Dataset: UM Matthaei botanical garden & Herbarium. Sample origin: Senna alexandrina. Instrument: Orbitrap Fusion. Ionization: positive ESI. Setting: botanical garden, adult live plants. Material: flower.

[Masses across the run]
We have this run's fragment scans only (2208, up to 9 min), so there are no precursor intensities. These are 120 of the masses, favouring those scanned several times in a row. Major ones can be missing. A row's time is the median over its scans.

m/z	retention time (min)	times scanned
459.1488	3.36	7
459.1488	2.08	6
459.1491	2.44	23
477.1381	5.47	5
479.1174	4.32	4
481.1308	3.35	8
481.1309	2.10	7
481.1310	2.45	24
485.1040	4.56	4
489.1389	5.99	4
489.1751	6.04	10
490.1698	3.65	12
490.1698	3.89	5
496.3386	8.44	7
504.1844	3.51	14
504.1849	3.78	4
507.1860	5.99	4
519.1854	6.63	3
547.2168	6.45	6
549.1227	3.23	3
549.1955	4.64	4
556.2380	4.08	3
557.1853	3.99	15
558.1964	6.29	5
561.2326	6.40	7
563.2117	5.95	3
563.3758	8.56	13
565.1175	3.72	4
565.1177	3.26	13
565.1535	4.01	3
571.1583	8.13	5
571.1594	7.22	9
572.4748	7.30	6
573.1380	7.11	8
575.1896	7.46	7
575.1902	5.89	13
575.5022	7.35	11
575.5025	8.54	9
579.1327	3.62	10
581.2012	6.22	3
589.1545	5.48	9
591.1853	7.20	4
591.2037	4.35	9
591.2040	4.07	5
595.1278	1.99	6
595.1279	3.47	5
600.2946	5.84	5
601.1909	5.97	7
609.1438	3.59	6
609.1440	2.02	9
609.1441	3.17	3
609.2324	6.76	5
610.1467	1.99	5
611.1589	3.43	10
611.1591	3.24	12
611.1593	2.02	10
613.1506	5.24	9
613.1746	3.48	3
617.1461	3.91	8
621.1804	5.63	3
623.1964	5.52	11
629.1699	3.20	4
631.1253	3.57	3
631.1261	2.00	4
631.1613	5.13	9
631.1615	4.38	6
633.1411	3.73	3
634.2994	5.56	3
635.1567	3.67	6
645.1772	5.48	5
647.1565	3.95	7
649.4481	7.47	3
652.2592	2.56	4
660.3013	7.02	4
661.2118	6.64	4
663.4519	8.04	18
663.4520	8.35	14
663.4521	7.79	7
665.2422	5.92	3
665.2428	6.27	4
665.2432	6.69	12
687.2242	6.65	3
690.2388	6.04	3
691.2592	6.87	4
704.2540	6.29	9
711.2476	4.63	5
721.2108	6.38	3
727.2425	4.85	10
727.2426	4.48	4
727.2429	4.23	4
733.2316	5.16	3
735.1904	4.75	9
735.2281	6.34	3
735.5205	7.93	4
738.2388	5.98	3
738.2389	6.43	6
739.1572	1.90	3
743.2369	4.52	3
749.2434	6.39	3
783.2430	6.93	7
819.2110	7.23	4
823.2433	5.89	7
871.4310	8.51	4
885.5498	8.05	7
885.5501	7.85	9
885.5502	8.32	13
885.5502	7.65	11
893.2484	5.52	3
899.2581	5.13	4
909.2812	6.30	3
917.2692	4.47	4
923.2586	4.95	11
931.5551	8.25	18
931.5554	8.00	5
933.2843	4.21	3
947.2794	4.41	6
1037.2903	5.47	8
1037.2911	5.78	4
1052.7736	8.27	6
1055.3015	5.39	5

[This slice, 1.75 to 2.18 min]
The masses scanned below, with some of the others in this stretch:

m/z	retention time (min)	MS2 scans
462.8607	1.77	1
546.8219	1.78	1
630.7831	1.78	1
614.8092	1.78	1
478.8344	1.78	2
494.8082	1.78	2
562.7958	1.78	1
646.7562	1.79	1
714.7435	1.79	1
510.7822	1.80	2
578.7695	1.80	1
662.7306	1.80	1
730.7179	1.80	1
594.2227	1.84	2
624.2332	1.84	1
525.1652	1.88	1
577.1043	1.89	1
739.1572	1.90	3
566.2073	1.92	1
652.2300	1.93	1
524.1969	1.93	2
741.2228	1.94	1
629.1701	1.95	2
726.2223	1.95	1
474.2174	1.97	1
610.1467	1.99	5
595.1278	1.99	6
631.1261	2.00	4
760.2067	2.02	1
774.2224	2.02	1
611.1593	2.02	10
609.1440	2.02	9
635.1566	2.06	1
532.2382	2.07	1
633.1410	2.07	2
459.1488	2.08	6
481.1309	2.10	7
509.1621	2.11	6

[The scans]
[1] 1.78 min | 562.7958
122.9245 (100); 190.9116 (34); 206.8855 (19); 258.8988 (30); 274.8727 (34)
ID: Reads as inorganic or metal-containing ion. (p = 0.80)

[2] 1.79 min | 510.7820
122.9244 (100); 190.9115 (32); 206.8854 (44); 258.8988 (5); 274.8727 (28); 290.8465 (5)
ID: Reads as inorganic or metal-containing ion. (p = 0.80)

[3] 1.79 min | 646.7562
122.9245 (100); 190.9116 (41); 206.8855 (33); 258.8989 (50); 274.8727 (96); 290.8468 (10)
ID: Reads as inorganic or metal-containing ion. (p = 0.80)

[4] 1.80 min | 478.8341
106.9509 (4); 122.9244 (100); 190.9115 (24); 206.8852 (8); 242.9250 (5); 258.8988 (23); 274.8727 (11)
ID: Reads as inorganic or metal-containing ion. (p = 0.80)

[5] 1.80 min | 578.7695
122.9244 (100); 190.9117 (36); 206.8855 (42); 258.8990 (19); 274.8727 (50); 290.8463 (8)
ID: Reads as inorganic or metal-containing ion. (p = 0.80)

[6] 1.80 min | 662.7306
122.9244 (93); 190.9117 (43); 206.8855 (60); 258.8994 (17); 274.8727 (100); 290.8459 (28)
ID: Reads as inorganic or metal-containing ion. (p = 0.80)

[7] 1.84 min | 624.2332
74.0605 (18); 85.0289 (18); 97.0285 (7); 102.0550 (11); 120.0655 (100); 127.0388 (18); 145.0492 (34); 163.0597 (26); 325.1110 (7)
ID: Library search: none. Tentative formulas, best first: C26H44NO12P2+ 0.36. Low-mass fragments fit 120.0655 C4H10NO3+, 102.0550 C4H8NO2+, 97.0285 C5H5O2+, 85.0289 C4H5O2+, 74.0605 C3H8NO+.

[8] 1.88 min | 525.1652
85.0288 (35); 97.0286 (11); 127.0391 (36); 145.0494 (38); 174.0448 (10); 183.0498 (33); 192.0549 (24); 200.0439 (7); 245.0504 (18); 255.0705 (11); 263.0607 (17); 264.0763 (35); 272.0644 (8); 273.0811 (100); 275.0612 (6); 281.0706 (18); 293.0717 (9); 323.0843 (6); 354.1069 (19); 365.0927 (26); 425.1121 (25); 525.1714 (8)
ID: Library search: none. Formula: undetermined. Low-mass fragments fit 127.0391 C6H7O3+, 97.0286 C5H5O2+, 85.0288 C4H5O2+.

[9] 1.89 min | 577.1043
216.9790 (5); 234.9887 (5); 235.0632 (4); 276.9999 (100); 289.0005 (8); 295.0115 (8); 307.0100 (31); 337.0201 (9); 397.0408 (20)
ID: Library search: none. Formula: undetermined. Mass differences fit C6H12O6 to 397.0408.

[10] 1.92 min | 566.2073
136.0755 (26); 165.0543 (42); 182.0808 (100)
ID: Formula only (level 4): ion C23H36NO15+; adduct uncertain.
Fragment ions:
- m/z 182.0808 C9H12NO3+
- m/z 165.0543 C9H9O3+

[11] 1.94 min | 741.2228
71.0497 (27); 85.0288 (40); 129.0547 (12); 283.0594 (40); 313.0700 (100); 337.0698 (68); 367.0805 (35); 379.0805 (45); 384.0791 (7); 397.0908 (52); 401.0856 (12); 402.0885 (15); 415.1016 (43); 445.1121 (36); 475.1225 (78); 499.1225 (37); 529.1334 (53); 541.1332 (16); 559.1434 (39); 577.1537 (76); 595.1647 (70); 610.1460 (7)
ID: Likely formula C33H40O19 ([M+H]+, ion C33H41O19+). (p = 1.00). Likely class: Flavonoids.
Fragment ions:
- m/z 595.1647 C27H31O15+
- m/z 577.1537 C27H29O14+
- m/z 559.1434 C27H27O13+
- m/z 529.1334 C26H25O12+
- m/z 499.1225 C25H23O11+
- m/z 475.1225 C23H23O11+
- m/z 445.1121 C22H21O10+
- m/z 415.1016 C21H19O9+
- m/z 402.0885 C27H14O4+•
- m/z 401.0856 C20H17O9+
- m/z 397.0908 C21H17O8+
- m/z 379.0805 C21H15O7+
- m/z 367.0805 C20H15O7+
- m/z 337.0698 C19H13O6+
- m/z 313.0700 C17H13O6+
- m/z 283.0594 C16H11O5+
- m/z 129.0547 C6H9O3+
- m/z 85.0288 C4H5O2+
- m/z 71.0497 C4H7O+

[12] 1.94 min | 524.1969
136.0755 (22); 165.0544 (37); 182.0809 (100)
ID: Precursor ion composition C21H34NO14+; no structure assigned.
Fragment ions:
- m/z 182.0809 C9H12NO3+
- m/z 165.0544 C9H9O3+

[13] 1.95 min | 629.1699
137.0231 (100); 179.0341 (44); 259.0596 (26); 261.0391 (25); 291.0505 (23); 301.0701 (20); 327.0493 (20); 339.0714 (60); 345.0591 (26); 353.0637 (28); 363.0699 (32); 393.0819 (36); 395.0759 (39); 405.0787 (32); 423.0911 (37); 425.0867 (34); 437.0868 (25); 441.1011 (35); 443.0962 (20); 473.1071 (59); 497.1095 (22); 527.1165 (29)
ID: Likely formula C27H32O17 ([M+H]+, ion C27H33O17+). (p = 0.96).
Fragment ions:
- m/z 527.1165 C26H23O12+
- m/z 497.1095 C25H21O11+
- m/z 441.1011 C19H21O12+
- m/z 423.0911 C19H19O11+
- m/z 393.0819 C18H17O10+
- m/z 363.0699 C17H15O9+
- m/z 345.0591 C17H13O8+
- m/z 339.0714 C15H15O9+
- m/z 327.0493 C17H11O7+
- m/z 301.0701 C16H13O6+
- m/z 291.0505 C14H11O7+
- m/z 261.0391 C13H9O6+
- m/z 259.0596 C14H11O5+
- m/z 179.0341 C9H7O4+
- m/z 137.0231 C7H5O3+

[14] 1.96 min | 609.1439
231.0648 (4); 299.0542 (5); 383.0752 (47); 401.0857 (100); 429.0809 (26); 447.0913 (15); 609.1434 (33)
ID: Ion formula C27H29O16+; adduct and structure open. (p = 0.94).
Fragment ions:
- m/z 609.1434 C27H29O16+ (precursor)
- m/z 447.0913 C21H19O11+
- m/z 429.0809 C21H17O10+
- m/z 401.0857 C20H17O9+
- m/z 383.0752 C20H15O8+
- m/z 299.0542 C16H11O6+
- m/z 231.0648 C13H11O4+

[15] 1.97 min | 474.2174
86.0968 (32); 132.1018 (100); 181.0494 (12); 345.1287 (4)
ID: Best ion formula, uncertain: C18H36NO13+. Another ion of the same compound would help confirm this. (p = 0.64).
Fragment ions:
- m/z 181.0494 C9H9O4+

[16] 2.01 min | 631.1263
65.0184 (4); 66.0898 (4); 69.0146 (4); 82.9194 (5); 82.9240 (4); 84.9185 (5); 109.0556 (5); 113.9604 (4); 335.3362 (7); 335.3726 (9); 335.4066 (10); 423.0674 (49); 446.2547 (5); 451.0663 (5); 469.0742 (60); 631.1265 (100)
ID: Ion formula C27H28NaO16+; adduct and structure open. Another ion of the same compound would help confirm this. (p = 0.92).
Fragment ions:
- m/z 631.1265 C27H28NaO16+ (precursor)
- m/z 469.0742 C21H18NaO11+
- m/z 451.0663 C21H16NaO10+
- m/z 423.0674 C20H16NaO9+

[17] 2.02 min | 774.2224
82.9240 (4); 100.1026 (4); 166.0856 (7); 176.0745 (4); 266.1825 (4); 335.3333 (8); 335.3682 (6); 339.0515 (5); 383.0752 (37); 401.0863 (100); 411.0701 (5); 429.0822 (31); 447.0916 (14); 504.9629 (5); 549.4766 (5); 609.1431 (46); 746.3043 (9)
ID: Best ion formula, uncertain: C34H41NNaO18+. Another ion of the same compound would help confirm this. (p = 0.67).
Fragment ions:
- m/z 429.0822 C21H17O10+
- m/z 339.0515 C18H11O7+
- m/z 166.0856 C9H12NO2+

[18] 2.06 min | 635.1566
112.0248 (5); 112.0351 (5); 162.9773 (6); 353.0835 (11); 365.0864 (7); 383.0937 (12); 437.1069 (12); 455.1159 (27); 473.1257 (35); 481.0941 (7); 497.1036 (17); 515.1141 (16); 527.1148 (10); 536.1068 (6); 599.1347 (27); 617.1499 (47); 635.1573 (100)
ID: Likely formula C27H32O16 ([M+Na]+, ion C27H32NaO16+). (p = 0.97).
Fragment ions:
- m/z 635.1573 C27H32NaO16+ (precursor)
- m/z 617.1499 C27H30NaO15+ loss of H2O
- m/z 527.1148 C24H24NaO12+
- m/z 515.1141 C23H24NaO12+
- m/z 497.1036 C23H22NaO11+
- m/z 481.0941 C19H22NaO13+
- m/z 473.1257 C18H26NaO13+
- m/z 455.1159 C18H24NaO12+
- m/z 353.0835 C14H18NaO9+
Structure candidates for C27H32O16 [M+Na]+, most likely first:
- O=C1CC(O)(c2ccc(O)cc2)Oc2c1c(O)c(C1OC(CO)C(O)C(O)C1O)c(O)c2C1OC(CO)C(O)C(O)C1O 0.08
- O=C(CC(=O)c1c(O)c(C2OC(CO)C(O)C(O)C2O)c(O)c(C2OC(CO)C(O)C(O)C2O)c1O)c1ccc(O)cc1 0.06
- other 0.86

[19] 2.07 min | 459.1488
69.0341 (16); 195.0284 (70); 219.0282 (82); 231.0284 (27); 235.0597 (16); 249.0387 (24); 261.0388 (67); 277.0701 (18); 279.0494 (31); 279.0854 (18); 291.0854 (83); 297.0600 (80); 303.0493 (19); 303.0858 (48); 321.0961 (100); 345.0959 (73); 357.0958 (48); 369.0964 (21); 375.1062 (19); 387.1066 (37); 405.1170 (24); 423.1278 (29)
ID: Likely formula C20H26O12 ([M+H]+, ion C20H27O12+). (p = 0.84).
Fragment ions:
- m/z 423.1278 C20H23O10+ loss of 2 H2O
- m/z 405.1170 C20H21O9+ loss of 3 H2O
- m/z 387.1066 C20H19O8+
- m/z 375.1062 C19H19O8+
- m/z 369.0964 C20H17O7+
- m/z 357.0958 C19H17O7+
- m/z 345.0959 C18H17O7+
- m/z 321.0961 C16H17O7+
- m/z 297.0600 C13H13O8+
- m/z 291.0854 C15H15O6+
- m/z 279.0854 C14H15O6+
- m/z 279.0494 C13H11O7+
- m/z 277.0701 C14H13O6+
- m/z 249.0387 C12H9O6+
- m/z 235.0597 C12H11O5+
- m/z 231.0284 C12H7O5+
- m/z 219.0282 C11H7O5+
- m/z 195.0284 C9H7O5+
- m/z 69.0341 C4H5O+

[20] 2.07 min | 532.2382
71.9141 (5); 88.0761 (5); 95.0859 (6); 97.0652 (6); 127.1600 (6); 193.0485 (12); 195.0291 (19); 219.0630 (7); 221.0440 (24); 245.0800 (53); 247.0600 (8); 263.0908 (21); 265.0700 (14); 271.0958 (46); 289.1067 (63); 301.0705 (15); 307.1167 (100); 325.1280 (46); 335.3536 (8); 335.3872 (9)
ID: Best ion formula, uncertain: C24H38NO12+. (p = 0.73).
Fragment ions:
- m/z 325.1280 C16H21O7+
- m/z 307.1167 C16H19O6+
- m/z 289.1067 C16H17O5+
- m/z 271.0958 C16H15O4+
- m/z 265.0700 C13H13O6+
- m/z 263.0908 C14H15O5+
- m/z 247.0600 C13H11O5+
- m/z 245.0800 C14H13O4+
- m/z 221.0440 C11H9O5+
- m/z 195.0291 C9H7O5+
- m/z 97.0652 C6H9O+
- m/z 95.0859 C7H11+

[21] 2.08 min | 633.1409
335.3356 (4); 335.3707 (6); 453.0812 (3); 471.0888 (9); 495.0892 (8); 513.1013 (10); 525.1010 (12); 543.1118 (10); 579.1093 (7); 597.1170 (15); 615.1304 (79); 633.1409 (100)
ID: [M+Na]+ of C27H30O16; probably Luteolin 6-C-glucoside 8-C-arabinoside, O=c1cc(-c2ccc(O)c(O)c2)oc2c(C3OC(CO)C(O)C(O)C3O)c(O)c(C3OC(CO)C(O)C(O)C3O)c(O)c12 or a near isomer. (p = 0.90).
Fragment ions:
- m/z 633.1409 C27H30NaO16+ (precursor)
- m/z 615.1304 C27H28NaO15+ loss of H2O
- m/z 495.0892 C23H20NaO11+
- m/z 471.0888 C21H20NaO11+
- m/z 453.0812 C21H18NaO10+
Structure candidates for C27H30O16 [M+Na]+, most likely first:
- Luteolin 6-C-glucoside 8-C-arabinoside, O=c1cc(-c2ccc(O)c(O)c2)oc2c(C3OC(CO)C(O)C(O)C3O)c(O)c(C3OC(CO)C(O)C(O)C3O)c(O)c12 0.42
- other 0.58

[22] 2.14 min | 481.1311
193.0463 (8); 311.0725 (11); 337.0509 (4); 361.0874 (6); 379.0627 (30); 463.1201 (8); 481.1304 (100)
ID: Elutes with scan 19, and together they fit one molecule, C20H26O12, as [M+H]+ there and [M+Na]+ here. That would make the ion C20H26NaO12+.
Fragment ions:
- m/z 481.1304 C20H26NaO12+ (precursor)
- m/z 463.1201 C20H24NaO11+ loss of H2O
- m/z 379.0627 C15H16NaO10+
- m/z 311.0725 C12H16NaO8+
- m/z 193.0463 C8H10NaO4+

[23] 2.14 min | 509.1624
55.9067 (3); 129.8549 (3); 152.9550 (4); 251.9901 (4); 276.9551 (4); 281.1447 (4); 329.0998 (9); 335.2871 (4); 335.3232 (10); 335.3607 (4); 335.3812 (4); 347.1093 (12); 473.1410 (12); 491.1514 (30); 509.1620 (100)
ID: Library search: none. Formula: undetermined. Mass differences fit H2O to 491.1514, 2 H2O to 473.1410, C6H10O5 to 347.1093, C6H12O6 to 329.0998.

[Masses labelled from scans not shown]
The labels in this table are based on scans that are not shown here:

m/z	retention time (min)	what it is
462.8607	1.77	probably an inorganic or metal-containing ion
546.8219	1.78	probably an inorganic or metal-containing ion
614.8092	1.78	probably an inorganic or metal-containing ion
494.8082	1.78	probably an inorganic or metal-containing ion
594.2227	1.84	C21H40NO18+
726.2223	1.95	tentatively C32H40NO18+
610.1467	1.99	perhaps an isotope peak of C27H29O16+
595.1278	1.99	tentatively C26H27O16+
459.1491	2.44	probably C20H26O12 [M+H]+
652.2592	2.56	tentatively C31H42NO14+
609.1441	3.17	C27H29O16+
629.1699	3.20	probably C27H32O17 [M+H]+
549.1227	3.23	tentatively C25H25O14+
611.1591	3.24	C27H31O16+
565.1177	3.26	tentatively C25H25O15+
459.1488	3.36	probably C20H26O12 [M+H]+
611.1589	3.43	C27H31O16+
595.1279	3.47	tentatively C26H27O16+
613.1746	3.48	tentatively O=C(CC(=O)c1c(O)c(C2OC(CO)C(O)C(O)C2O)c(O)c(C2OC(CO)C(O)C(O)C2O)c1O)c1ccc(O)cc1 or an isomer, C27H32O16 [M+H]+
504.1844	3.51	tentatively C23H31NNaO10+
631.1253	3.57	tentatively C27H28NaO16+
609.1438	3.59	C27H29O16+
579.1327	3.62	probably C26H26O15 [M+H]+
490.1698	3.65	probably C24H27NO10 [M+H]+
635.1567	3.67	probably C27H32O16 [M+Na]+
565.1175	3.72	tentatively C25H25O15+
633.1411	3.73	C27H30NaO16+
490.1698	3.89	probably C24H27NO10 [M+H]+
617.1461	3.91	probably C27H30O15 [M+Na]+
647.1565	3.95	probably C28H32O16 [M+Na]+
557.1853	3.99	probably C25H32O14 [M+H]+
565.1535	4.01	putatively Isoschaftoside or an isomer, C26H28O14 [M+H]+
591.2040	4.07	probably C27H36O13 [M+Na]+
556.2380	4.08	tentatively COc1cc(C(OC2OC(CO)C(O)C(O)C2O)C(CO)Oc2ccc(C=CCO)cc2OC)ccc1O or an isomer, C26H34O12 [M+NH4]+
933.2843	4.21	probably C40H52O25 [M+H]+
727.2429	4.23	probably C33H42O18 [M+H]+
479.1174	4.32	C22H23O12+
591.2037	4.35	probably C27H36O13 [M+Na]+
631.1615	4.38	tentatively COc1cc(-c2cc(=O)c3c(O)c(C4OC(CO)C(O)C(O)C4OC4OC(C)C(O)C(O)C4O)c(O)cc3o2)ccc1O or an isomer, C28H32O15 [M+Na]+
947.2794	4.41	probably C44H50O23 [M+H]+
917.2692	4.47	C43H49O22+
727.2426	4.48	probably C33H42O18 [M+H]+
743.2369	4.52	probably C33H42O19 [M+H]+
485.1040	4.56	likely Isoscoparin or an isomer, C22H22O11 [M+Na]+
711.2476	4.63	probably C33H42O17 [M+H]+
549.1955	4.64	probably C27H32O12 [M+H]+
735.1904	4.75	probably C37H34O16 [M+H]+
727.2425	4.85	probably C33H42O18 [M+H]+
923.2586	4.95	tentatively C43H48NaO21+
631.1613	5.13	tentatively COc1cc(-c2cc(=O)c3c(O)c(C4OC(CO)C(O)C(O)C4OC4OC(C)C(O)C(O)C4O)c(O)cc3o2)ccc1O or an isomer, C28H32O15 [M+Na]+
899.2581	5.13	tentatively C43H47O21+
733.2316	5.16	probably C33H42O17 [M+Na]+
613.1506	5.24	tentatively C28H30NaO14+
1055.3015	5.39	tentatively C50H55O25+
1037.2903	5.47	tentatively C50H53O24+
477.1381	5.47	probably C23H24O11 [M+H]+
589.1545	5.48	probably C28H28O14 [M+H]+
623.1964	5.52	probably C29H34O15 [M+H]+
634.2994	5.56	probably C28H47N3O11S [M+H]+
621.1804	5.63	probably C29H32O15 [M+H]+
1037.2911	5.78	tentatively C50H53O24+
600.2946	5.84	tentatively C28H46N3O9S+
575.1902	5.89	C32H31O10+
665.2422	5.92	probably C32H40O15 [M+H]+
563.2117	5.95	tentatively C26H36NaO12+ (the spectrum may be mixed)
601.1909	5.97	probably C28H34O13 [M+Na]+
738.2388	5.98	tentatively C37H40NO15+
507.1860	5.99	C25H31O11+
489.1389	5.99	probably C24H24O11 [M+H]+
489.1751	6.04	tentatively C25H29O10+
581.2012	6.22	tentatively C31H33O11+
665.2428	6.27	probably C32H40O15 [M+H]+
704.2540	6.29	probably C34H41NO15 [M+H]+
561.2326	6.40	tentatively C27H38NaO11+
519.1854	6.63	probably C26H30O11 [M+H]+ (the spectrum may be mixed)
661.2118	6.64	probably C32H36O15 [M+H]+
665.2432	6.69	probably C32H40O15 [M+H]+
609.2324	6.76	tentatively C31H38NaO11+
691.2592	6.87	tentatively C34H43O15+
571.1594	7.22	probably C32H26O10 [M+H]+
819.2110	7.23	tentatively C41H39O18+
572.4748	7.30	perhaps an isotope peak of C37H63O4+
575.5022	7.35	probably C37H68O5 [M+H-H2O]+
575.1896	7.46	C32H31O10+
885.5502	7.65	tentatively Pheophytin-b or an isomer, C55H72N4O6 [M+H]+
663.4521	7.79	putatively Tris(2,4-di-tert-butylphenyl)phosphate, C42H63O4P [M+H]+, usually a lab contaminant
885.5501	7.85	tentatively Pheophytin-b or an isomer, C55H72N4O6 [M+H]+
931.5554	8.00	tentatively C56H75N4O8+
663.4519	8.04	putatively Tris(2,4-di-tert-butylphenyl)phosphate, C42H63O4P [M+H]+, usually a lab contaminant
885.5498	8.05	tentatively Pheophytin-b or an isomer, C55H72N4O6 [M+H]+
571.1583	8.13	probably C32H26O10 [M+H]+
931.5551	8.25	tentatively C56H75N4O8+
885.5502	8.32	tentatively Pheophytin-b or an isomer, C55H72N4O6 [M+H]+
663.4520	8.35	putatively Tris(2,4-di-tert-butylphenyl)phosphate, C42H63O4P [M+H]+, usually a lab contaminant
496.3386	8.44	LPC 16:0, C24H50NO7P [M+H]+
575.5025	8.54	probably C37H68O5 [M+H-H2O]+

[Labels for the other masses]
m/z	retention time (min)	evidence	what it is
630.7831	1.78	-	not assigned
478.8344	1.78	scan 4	probably an inorganic or metal-containing ion
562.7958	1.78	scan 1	probably an inorganic or metal-containing ion
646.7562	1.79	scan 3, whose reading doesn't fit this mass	not assigned
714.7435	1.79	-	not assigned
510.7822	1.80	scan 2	probably an inorganic or metal-containing ion
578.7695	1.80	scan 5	probably an inorganic or metal-containing ion
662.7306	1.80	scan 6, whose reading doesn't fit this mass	not assigned
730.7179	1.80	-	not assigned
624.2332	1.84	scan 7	not assigned
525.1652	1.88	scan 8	not assigned
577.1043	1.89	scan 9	not assigned
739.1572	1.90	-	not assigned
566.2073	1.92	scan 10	C23H36NO15+
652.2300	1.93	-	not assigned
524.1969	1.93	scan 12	C21H34NO14+
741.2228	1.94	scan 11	probably C33H40O19 [M+H]+
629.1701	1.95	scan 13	probably C27H32O17 [M+H]+
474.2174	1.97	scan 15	tentatively C18H36NO13+
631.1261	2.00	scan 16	probably C27H28NaO16+
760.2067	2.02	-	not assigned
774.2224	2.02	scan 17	tentatively C34H41NNaO18+
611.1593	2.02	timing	probably [M+H]+ of the molecule that gives 633.1410 (likely Luteolin 6-C-glucoside 8-C-arabinoside or an isomer)
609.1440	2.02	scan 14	C27H29O16+
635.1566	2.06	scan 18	probably C27H32O16 [M+Na]+
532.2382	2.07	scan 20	tentatively C24H38NO12+
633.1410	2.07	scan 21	likely Luteolin 6-C-glucoside 8-C-arabinoside or an isomer, C27H30O16 [M+Na]+
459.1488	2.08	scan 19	probably C20H26O12 [M+H]+
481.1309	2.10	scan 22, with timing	probably [M+Na]+ of the molecule that gives 459.1488 (C20H26O12)
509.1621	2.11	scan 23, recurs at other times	not assigned (perhaps background, or a peak's tail)
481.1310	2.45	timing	probably [M+Na]+ of the molecule that gives 459.1491 (C20H26O12)
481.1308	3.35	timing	probably [M+Na]+ of the molecule that gives 459.1488 (C20H26O12)
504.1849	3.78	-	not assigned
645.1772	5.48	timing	probably [M+Na]+ of the molecule that gives 623.1964 (C29H34O15)
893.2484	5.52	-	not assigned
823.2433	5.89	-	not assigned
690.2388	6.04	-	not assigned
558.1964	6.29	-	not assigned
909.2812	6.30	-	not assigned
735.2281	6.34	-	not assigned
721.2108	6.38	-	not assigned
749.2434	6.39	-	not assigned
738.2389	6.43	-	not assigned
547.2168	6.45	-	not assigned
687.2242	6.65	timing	probably [M+Na]+ of the molecule that gives 665.2432 (C32H40O15)
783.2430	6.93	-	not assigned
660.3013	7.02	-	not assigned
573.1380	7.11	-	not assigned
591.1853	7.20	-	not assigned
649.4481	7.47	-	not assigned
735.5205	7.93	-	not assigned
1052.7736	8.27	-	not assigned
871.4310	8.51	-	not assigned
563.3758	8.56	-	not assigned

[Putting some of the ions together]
- At 2.07 min, 2 masses probably come from one molecule, likely Luteolin 6-C-glucoside 8-C-arabinoside or an isomer (C27H30O16): 633.1410 [M+Na]+ and 611.1593 [M+H]+.
- At 2.08 min, 2 masses probably come from one molecule, C20H26O12: 459.1488 [M+H]+ and 481.1309 [M+Na]+.
- At 2.44 min, 2 masses probably come from one molecule, C20H26O12: 459.1491 [M+H]+ and 481.1310 [M+Na]+.
- At 3.36 min, 2 masses probably come from one molecule, C20H26O12: 459.1488 [M+H]+ and 481.1308 [M+Na]+.
- At 5.52 min, 2 masses probably come from one molecule, C29H34O15: 623.1964 [M+H]+ and 645.1772 [M+Na]+.
- At 6.69 min, 2 masses probably come from one molecule, C32H40O15: 665.2432 [M+H]+ and 687.2242 [M+Na]+.